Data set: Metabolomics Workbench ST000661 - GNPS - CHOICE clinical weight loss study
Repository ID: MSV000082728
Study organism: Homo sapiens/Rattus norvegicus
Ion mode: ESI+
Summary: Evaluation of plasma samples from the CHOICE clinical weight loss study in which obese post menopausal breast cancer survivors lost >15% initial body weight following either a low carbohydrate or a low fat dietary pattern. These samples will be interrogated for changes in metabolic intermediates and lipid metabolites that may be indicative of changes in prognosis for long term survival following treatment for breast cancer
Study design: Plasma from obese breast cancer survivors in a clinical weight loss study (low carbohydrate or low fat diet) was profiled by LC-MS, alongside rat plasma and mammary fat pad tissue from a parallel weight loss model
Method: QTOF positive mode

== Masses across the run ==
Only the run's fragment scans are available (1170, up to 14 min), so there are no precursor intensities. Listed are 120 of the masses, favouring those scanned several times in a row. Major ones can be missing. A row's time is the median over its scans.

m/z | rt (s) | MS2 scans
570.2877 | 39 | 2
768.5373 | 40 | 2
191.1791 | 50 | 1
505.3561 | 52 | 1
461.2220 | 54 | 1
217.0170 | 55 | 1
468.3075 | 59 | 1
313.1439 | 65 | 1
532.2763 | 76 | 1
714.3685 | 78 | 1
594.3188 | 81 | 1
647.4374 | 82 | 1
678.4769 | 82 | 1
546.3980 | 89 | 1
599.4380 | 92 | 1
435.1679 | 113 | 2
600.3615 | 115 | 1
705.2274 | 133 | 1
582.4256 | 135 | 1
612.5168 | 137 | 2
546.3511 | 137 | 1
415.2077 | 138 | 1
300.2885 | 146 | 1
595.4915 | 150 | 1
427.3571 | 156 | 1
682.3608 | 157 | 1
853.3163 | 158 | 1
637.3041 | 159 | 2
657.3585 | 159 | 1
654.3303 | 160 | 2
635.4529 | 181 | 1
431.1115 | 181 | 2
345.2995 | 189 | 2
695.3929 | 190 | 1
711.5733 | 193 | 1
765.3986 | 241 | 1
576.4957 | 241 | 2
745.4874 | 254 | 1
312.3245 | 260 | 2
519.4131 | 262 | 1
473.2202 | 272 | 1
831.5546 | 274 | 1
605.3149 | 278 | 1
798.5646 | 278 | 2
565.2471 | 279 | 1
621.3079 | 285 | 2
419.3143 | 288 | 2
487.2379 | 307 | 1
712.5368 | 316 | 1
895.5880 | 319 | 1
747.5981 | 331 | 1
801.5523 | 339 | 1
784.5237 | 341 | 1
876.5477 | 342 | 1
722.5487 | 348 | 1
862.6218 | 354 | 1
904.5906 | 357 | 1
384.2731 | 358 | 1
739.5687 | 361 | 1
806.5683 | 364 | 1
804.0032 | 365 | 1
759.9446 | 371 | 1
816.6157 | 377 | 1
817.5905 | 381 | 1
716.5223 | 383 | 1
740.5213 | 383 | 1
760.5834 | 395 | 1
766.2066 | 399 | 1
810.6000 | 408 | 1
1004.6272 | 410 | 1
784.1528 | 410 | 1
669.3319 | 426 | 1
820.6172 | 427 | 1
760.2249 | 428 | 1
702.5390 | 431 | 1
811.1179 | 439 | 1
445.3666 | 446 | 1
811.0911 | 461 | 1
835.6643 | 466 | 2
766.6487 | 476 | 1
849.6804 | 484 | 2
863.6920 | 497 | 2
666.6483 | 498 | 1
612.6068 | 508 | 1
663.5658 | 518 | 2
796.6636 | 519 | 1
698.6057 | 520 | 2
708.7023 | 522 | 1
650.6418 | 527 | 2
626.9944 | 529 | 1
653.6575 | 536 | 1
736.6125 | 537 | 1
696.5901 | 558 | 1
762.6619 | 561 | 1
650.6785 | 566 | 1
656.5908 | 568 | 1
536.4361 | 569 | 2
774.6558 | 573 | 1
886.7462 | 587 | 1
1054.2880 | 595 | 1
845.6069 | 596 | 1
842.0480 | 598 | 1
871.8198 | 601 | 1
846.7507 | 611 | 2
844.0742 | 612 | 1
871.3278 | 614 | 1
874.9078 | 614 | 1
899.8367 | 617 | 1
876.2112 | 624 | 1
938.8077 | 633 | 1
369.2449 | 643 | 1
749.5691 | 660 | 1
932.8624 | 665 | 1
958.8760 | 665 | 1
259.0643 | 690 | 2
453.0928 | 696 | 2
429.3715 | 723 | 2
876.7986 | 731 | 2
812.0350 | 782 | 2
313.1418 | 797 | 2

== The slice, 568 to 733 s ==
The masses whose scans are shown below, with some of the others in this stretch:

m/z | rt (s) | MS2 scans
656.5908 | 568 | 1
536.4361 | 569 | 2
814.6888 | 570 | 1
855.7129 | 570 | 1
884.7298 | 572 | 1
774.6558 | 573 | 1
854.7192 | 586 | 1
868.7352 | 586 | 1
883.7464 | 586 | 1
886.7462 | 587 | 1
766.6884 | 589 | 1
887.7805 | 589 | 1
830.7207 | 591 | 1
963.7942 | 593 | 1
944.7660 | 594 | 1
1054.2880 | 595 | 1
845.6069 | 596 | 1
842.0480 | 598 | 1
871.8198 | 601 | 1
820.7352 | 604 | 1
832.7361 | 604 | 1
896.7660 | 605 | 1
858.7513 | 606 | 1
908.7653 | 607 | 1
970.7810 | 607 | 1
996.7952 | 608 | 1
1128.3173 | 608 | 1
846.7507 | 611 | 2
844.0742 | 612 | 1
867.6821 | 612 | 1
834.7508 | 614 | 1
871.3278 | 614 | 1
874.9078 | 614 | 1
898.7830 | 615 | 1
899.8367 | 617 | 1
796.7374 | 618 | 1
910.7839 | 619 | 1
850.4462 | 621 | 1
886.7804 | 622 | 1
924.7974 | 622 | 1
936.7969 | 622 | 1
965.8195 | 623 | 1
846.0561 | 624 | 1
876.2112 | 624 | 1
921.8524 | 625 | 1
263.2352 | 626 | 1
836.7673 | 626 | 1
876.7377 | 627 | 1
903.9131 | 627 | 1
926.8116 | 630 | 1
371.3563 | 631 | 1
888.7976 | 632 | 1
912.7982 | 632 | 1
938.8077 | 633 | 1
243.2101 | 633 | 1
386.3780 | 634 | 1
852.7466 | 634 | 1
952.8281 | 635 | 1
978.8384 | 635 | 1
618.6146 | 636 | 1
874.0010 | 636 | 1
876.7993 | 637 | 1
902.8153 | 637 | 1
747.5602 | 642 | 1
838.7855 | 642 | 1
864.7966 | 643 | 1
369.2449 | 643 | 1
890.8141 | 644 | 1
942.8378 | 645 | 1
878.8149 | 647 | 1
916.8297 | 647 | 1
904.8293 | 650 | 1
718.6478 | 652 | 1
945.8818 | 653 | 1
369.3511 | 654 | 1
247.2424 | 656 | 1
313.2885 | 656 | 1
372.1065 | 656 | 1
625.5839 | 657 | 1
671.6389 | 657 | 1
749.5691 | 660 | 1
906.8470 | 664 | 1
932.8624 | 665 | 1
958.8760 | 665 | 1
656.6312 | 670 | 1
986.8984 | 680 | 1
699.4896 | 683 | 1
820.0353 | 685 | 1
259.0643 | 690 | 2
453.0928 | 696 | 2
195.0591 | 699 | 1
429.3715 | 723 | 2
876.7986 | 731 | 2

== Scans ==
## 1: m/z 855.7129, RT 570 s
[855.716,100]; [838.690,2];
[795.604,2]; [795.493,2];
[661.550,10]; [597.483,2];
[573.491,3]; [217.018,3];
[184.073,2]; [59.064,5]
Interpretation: Ion formula probably C53H95N2O6+. This ion alone may not settle the call.
Peak formulas, by exact mass:
  573.491: C37H65O4+
  597.483: C34H65N2O6+
  661.550: C40H73N2O5+
  838.690: C53H92NO6+ (NH3 lost)
  855.716: C53H95N2O6+ precursor

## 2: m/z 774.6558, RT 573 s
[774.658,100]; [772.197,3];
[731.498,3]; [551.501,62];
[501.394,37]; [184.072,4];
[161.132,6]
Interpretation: Likely formula C48H84O6 ([M+NH4]+, ion C48H88NO6+).
Peak formulas, by exact mass:
  161.132: C12H17+
  501.394: C32H53O4+
  551.501: C35H67O4+
  774.658: C48H88NO6+ precursor

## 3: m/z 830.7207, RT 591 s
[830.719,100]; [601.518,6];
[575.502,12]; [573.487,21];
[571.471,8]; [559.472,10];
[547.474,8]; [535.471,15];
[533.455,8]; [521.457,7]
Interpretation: Composition C52H96NO6+; not identified further.
Peak formulas, by exact mass:
  521.457: C33H61O4+
  533.455: C34H61O4+
  535.471: C34H63O4+
  547.474: C35H63O4+
  559.472: C36H63O4+
  571.471: C37H63O4+
  573.487: C37H65O4+
  575.502: C37H67O4+
  601.518: C39H69O4+
  830.719: C52H96NO6+ precursor

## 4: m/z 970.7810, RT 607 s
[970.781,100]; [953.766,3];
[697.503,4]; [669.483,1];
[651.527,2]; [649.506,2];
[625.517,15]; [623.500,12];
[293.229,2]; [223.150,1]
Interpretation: Composition C63H104NO6+; not identified further.
Peak formulas, by exact mass:
  623.500: C41H67O4+
  625.517: C41H69O4+
  649.506: C42H67NO4+•
  651.527: C42H69NO4+•
  697.503: C46H67NO4+•
  953.766: C63H101O6+ (NH3 lost)
  970.781: C63H104NO6+ precursor

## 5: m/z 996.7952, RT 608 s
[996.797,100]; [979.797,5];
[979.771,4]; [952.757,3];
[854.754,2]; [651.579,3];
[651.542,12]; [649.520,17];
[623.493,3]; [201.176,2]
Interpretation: Composition C65H106NO6+; not identified further.
Peak formulas, by exact mass:
  623.493: C40H65NO4+•
  649.520: C43H69O4+
  854.754: C62H96N+
  952.757: C63H100O6+•
  979.771: C65H103O6+ (NH3 lost)
  979.797: C65H105NO5+•
  996.797: C65H106NO6+ precursor

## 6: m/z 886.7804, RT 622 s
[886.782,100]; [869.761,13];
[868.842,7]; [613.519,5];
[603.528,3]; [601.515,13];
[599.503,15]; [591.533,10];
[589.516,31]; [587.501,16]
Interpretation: Level 3: TG 53:4 | C56H100O6 | [M+NH4]+.
Peak formulas, by exact mass:
  587.501: C38H67O4+
  589.516: C38H69O4+
  591.533: C38H71O4+
  599.503: C39H67O4+
  613.519: C40H69O4+
  869.761: C56H101O6+ (NH3 lost)
  886.782: C56H104NO6+ precursor

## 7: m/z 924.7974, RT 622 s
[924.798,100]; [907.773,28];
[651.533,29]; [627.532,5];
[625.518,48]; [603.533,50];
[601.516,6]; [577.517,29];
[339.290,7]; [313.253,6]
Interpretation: Level 3: TG 56:6 | C59H102O6 | [M+NH4]+.
Peak formulas, by exact mass:
  313.253: C22H33O+
  339.290: C21H39O3+
  577.517: C37H69O4+
  601.516: C39H69O4+
  603.533: C39H71O4+
  625.518: C41H69O4+
  627.532: C41H71O4+
  651.533: C43H71O4+
  907.773: C59H103O6+ (NH3 lost)
  924.798: C59H106NO6+ precursor

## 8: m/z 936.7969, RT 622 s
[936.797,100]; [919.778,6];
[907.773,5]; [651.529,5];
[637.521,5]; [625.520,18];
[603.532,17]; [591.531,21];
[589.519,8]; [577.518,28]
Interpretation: Lipid: TG 57:7 (C60H102O6, [M+NH4]+). Only the total of carbons and double bonds is known.
Peak formulas, by exact mass:
  577.518: C37H69O4+
  589.519: C38H69O4+
  603.532: C39H71O4+
  625.520: C41H69O4+
  637.521: C42H69O4+
  907.773: C59H103O6+ (CH3N lost)
  919.778: C60H103O6+ (NH3 lost)
  936.797: C60H106NO6+ precursor

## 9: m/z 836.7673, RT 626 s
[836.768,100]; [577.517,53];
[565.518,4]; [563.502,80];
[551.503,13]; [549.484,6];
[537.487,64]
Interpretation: triacylglycerol; TG 49:1; C52H98O6; [M+NH4]+.
Peak formulas, by exact mass:
  537.487: C34H65O4+
  551.503: C35H67O4+
  563.502: C36H67O4+
  565.518: C36H69O4+
  577.517: C37H69O4+
  836.768: C52H102NO6+ precursor

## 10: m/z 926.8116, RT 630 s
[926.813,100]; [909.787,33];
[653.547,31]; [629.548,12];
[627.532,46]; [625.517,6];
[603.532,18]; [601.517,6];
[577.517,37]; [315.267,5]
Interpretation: Lipid: TG 56:5 (C59H104O6, [M+NH4]+). Sum composition; the individual chains are not resolved.
Peak formulas, by exact mass:
  315.267: C22H35O+
  577.517: C37H69O4+
  601.517: C39H69O4+
  603.532: C39H71O4+
  625.517: C41H69O4+
  627.532: C41H71O4+
  629.548: C41H73O4+
  653.547: C43H73O4+
  909.787: C59H105O6+ (NH3 lost)
  926.813: C59H108NO6+ precursor

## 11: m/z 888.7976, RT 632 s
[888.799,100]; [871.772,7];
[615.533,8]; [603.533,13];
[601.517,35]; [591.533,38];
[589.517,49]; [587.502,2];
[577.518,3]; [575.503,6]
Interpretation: Level 3: TG 53:3 | C56H102O6 | [M+NH4]+. Only the total of carbons and double bonds is known.
Peak formulas, by exact mass:
  575.503: C37H67O4+
  577.518: C37H69O4+
  589.517: C38H69O4+
  591.533: C38H71O4+
  601.517: C39H69O4+
  603.533: C39H71O4+
  615.533: C40H71O4+
  871.772: C56H103O6+ (NH3 lost)
  888.799: C56H106NO6+ precursor

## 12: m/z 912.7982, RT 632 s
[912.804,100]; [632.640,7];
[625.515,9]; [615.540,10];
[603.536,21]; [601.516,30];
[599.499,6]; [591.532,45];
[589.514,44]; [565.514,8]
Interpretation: Composition C58H106NO6+; not identified further.
Peak formulas, by exact mass:
  591.532: C38H71O4+
  601.516: C39H69O4+
  603.536: C39H71O4+
  912.804: C58H106NO6+ precursor

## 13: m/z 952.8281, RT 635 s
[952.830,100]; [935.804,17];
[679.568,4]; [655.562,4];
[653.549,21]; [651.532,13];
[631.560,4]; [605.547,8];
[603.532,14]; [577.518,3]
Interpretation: triacylglycerol; TG 58:6; C61H106O6; [M+NH4]+. Sum composition; the individual chains are not resolved.
Peak formulas, by exact mass:
  577.518: C37H69O4+
  603.532: C39H71O4+
  651.532: C43H71O4+
  653.549: C43H73O4+
  679.568: C45H75O4+
  935.804: C61H107O6+ (NH3 lost)
  952.830: C61H110NO6+ precursor

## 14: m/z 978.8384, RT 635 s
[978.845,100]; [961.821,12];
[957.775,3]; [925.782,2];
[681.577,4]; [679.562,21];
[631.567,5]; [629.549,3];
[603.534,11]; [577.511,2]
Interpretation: Composition C63H112NO6+; not identified further.

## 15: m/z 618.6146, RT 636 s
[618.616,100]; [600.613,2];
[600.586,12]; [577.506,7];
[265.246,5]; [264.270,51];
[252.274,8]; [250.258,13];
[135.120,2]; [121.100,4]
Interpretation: [M+H-H2O]+ of Cer 18:1;O2/23:0, C41H81NO3 (rule-based lipid annotation).
Peak formulas, by exact mass:
  264.270: C18H34N+
  600.586: C41H76O2+•
  618.616: C41H80NO2+ precursor

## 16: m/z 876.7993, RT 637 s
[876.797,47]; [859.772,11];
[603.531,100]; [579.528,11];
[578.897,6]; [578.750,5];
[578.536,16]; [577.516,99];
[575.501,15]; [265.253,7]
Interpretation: [M+NH4]+ of TG 52:2, C55H102O6 (rule-based lipid annotation).
Peak formulas, by exact mass:
  265.253: C18H33O+
  575.501: C37H67O4+
  577.516: C37H69O4+
  603.531: C39H71O4+
  859.772: C55H103O6+ (NH3 lost)
  876.797: C55H106NO6+ precursor

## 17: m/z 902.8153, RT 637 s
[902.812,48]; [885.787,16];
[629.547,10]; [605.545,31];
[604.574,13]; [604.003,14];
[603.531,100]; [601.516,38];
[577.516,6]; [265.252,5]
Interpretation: triacylglycerol; TG 54:3; C57H104O6; [M+NH4]+.
Peak formulas, by exact mass:
  265.252: C18H33O+
  577.516: C37H69O4+
  601.516: C39H69O4+
  629.547: C41H73O4+
  885.787: C57H105O6+ (NH3 lost)
  902.812: C57H108NO6+ precursor

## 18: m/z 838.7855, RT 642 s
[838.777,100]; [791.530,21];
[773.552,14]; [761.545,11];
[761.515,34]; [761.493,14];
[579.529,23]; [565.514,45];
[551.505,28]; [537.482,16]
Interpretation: Level 3: TG 49:0 | C52H100O6 | [M+NH4]+.
Peak formulas, by exact mass:
  551.505: C35H67O4+
  838.777: C52H104NO6+ precursor

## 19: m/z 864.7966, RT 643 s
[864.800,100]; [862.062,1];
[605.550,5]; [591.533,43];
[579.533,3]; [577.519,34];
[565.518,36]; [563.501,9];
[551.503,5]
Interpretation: Level 3: TG 51:1 | C54H102O6 | [M+NH4]+.
Peak formulas, by exact mass:
  551.503: C35H67O4+
  563.501: C36H67O4+
  565.518: C36H69O4+
  577.519: C37H69O4+
  579.533: C37H71O4+
  591.533: C38H71O4+
  605.550: C39H73O4+
  864.800: C54H106NO6+ precursor

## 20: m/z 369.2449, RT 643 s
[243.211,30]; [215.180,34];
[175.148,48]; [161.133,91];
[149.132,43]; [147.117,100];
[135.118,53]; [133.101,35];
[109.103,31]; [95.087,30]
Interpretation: Small ions: 161.133 C12H17+, 149.132 C11H17+, 147.117 C11H15+, 135.118 C10H15+, 133.101 C10H13+. Tentative formulas, best first: C21H37O3S+ 0.18. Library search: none.

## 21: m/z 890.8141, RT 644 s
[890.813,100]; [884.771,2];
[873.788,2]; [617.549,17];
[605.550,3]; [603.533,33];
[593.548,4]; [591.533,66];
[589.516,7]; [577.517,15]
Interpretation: Level 3: TG 53:2 | C56H104O6 | [M+NH4]+.
Peak formulas, by exact mass:
  577.517: C37H69O4+
  589.516: C38H69O4+
  591.533: C38H71O4+
  593.548: C38H73O4+
  603.533: C39H71O4+
  605.550: C39H73O4+
  617.549: C40H73O4+
  890.813: C56H108NO6+ precursor

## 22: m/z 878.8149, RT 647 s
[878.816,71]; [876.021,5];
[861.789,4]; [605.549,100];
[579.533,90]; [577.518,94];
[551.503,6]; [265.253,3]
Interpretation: [M+NH4]+ of TG 52:1, C55H104O6 (rule-based lipid annotation).
Peak formulas, by exact mass:
  551.503: C35H67O4+
  577.518: C37H69O4+
  579.533: C37H71O4+
  605.549: C39H73O4+
  861.789: C55H105O6+ (NH3 lost)
  878.816: C55H108NO6+ precursor

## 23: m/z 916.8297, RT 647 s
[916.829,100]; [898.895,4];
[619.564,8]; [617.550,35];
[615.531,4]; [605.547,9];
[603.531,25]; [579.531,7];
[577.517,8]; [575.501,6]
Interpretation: Lipid: TG 55:3 (C58H106O6, [M+NH4]+).
Peak formulas, by exact mass:
  575.501: C37H67O4+
  577.517: C37H69O4+
  603.531: C39H71O4+
  605.547: C39H73O4+
  615.531: C40H71O4+
  617.550: C40H73O4+
  619.564: C40H75O4+
  916.829: C58H110NO6+ precursor

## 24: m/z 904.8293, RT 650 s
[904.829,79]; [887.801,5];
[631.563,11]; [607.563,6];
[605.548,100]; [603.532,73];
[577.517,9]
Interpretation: [M+NH4]+ of TG 54:2, C57H106O6 (rule-based lipid annotation).
Peak formulas, by exact mass:
  577.517: C37H69O4+
  603.532: C39H71O4+
  605.548: C39H73O4+
  607.563: C39H75O4+
  631.563: C41H75O4+
  887.801: C57H107O6+ (NH3 lost)
  904.829: C57H110NO6+ precursor

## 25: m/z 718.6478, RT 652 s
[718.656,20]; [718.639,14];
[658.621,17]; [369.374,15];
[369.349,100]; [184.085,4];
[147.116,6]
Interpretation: cholesteryl ester; CE 22:4; C49H80O2; [M+NH4]+.
Peak formulas, by exact mass:
  147.116: C11H15+
  369.374: C24H49O2+
  718.656: C49H84NO2+ precursor

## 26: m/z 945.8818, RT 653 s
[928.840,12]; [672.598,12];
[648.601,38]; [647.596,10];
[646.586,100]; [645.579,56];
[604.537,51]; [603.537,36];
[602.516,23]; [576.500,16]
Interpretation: Ion formula probably C61H117O6+.
Peak formulas, by exact mass:
  603.537: C39H71O4+
  645.579: C42H77O4+
  646.586: C42H78O4+•
  647.596: C42H79O4+

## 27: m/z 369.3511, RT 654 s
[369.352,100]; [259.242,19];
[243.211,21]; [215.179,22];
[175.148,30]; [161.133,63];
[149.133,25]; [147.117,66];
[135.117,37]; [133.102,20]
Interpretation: Composition C27H45+; not identified further.
Peak formulas, by exact mass:
  133.102: C10H13+
  135.117: C10H15+
  147.117: C11H15+
  149.133: C11H17+
  161.133: C12H17+
  175.148: C13H19+
  215.179: C16H23+
  243.211: C18H27+
  259.242: C19H31+
  369.352: C27H45+ precursor

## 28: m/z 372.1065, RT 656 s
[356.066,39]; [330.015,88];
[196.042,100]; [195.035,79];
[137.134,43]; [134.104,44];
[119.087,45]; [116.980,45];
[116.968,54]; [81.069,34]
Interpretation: Small ions: 119.087 C9H11+. No formula scored well. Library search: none.

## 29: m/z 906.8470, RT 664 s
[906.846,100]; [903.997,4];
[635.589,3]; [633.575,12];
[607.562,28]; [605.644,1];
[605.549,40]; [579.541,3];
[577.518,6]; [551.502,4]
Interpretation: [M+NH4]+ of TG 54:1, C57H108O6 (rule-based lipid annotation).
Peak formulas, by exact mass:
  551.502: C35H67O4+
  577.518: C37H69O4+
  605.549: C39H73O4+
  906.846: C57H112NO6+ precursor

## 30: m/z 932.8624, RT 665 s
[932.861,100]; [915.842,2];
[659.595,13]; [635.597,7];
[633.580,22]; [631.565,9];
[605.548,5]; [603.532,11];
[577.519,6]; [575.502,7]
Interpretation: [M+NH4]+ of TG 56:2, C59H110O6 (rule-based lipid annotation).
Peak formulas, by exact mass:
  575.502: C37H67O4+
  577.519: C37H69O4+
  603.532: C39H71O4+
  605.548: C39H73O4+
  631.565: C41H75O4+
  633.580: C41H77O4+
  635.597: C41H79O4+
  659.595: C43H79O4+
  915.842: C59H111O6+ (NH3 lost)
  932.861: C59H114NO6+ precursor

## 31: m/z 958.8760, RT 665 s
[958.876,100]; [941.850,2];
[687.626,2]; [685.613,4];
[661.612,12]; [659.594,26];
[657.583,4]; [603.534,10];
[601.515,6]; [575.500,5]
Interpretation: triacylglycerol; TG 58:3; C61H112O6; [M+NH4]+.
Peak formulas, by exact mass:
  575.500: C37H67O4+
  603.534: C39H71O4+
  657.583: C43H77O4+
  659.594: C43H79O4+
  661.612: C43H81O4+
  685.613: C45H81O4+
  687.626: C45H83O4+
  941.850: C61H113O6+ (NH3 lost)
  958.876: C61H116NO6+ precursor

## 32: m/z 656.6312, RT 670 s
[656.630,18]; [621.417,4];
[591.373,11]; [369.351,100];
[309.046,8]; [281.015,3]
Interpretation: [M+NH4]+ of CE 17:0, C44H78O2 (rule-based lipid annotation).
Peak formulas, by exact mass:
  369.351: C27H45+
  656.630: C44H82NO2+ precursor

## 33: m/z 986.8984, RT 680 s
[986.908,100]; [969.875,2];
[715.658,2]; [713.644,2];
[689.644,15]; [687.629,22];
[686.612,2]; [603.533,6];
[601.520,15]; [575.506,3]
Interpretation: Ion formula probably C63H118NO6+.

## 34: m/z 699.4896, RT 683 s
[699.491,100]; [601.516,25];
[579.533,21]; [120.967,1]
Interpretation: Likely formula C37H73O8P ([M+Na]+, ion C37H73NaO8P+).
Peak formulas, by exact mass:
  579.533: C35H72NaO4+
  601.516: C37H70NaO4+ (H3PO4 lost)
  699.491: C37H73NaO8P+ precursor

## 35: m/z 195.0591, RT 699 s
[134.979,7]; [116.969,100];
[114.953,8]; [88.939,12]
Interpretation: Reads as inorganic or metal-containing ion.

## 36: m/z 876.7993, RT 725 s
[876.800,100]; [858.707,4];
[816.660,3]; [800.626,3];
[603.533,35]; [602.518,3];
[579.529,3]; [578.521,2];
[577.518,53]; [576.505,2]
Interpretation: triacylglycerol; TG 52:2; C55H102O6; [M+NH4]+.
Peak formulas, by exact mass:
  577.518: C37H69O4+
  603.533: C39H71O4+
  876.800: C55H106NO6+ precursor

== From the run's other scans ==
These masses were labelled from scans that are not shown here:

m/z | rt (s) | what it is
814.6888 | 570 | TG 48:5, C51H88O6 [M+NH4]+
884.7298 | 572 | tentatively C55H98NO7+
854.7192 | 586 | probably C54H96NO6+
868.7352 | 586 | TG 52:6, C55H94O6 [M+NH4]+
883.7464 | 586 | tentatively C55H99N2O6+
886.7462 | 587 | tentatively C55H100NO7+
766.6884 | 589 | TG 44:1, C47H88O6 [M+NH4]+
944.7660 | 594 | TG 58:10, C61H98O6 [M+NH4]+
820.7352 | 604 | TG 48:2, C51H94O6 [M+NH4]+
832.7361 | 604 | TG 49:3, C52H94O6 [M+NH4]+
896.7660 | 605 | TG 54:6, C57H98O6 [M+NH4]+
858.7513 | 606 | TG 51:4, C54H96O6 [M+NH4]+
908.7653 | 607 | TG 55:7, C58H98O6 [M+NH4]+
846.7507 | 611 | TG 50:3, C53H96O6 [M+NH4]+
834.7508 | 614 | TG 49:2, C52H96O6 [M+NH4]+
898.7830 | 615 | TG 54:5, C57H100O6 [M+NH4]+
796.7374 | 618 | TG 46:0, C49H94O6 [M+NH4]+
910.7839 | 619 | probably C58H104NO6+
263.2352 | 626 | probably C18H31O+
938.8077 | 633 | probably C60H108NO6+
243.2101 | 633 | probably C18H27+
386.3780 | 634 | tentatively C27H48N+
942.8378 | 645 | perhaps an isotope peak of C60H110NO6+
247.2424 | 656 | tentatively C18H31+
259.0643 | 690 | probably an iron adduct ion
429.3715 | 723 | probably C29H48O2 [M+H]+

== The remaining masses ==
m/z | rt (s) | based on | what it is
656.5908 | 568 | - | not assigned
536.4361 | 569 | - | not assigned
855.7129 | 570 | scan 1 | tentatively C53H95N2O6+
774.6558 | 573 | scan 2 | probably C48H84O6 [M+NH4]+
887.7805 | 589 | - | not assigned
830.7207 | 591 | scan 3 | C52H96NO6+
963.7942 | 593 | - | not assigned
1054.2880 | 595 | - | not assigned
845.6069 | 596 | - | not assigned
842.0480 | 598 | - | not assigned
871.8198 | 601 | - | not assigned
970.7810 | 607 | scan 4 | C63H104NO6+
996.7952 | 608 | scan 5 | C65H106NO6+
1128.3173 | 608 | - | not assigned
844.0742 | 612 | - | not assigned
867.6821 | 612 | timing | probably [M+K]+ of the molecule that gives 846.7507 (TG 50:3)
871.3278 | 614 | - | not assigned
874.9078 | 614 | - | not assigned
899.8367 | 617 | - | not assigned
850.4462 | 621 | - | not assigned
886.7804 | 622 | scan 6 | TG 53:4, C56H100O6 [M+NH4]+
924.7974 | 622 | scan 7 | TG 56:6, C59H102O6 [M+NH4]+
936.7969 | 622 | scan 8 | TG 57:7, C60H102O6 [M+NH4]+
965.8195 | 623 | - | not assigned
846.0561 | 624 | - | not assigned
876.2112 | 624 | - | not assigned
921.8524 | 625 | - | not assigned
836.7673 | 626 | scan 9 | TG 49:1, C52H98O6 [M+NH4]+
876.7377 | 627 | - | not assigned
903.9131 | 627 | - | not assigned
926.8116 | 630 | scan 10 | TG 56:5, C59H104O6 [M+NH4]+
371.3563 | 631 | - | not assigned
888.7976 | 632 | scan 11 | TG 53:3, C56H102O6 [M+NH4]+
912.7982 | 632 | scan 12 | C58H106NO6+
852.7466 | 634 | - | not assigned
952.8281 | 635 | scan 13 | TG 58:6, C61H106O6 [M+NH4]+
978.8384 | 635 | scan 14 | probably C63H112NO6+
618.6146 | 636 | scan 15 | Cer 18:1;O2/23:0, C41H81NO3 [M+H-H2O]+
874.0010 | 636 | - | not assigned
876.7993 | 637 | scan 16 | TG 52:2, C55H102O6 [M+NH4]+
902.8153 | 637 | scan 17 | TG 54:3, C57H104O6 [M+NH4]+
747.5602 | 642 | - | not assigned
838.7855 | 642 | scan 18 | TG 49:0, C52H100O6 [M+NH4]+
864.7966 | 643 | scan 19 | TG 51:1, C54H102O6 [M+NH4]+
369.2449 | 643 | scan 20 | not assigned
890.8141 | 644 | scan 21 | TG 53:2, C56H104O6 [M+NH4]+
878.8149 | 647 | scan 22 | TG 52:1, C55H104O6 [M+NH4]+
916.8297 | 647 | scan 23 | TG 55:3, C58H106O6 [M+NH4]+
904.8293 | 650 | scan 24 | TG 54:2, C57H106O6 [M+NH4]+
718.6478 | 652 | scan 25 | CE 22:4, C49H80O2 [M+NH4]+
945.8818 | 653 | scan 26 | tentatively C61H117O6+
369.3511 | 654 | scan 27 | C27H45+
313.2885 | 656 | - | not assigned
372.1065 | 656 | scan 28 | not assigned
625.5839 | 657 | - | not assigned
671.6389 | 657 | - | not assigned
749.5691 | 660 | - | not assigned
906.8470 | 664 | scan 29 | TG 54:1, C57H108O6 [M+NH4]+
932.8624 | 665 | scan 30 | TG 56:2, C59H110O6 [M+NH4]+
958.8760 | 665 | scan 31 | TG 58:3, C61H112O6 [M+NH4]+
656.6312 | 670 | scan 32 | CE 17:0, C44H78O2 [M+NH4]+
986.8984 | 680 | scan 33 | perhaps an isotope peak of C63H118NO6+
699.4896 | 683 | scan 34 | probably C37H73O8P [M+Na]+
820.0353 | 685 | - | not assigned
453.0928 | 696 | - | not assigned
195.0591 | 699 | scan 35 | probably an inorganic or metal-containing ion
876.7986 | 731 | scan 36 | TG 52:2, C55H102O6 [M+NH4]+

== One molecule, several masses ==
- At 611 s, 2 masses probably come from one molecule, TG 50:3 (C53H96O6): 846.7507 [M+NH4]+ and 867.6821 [M+K]+.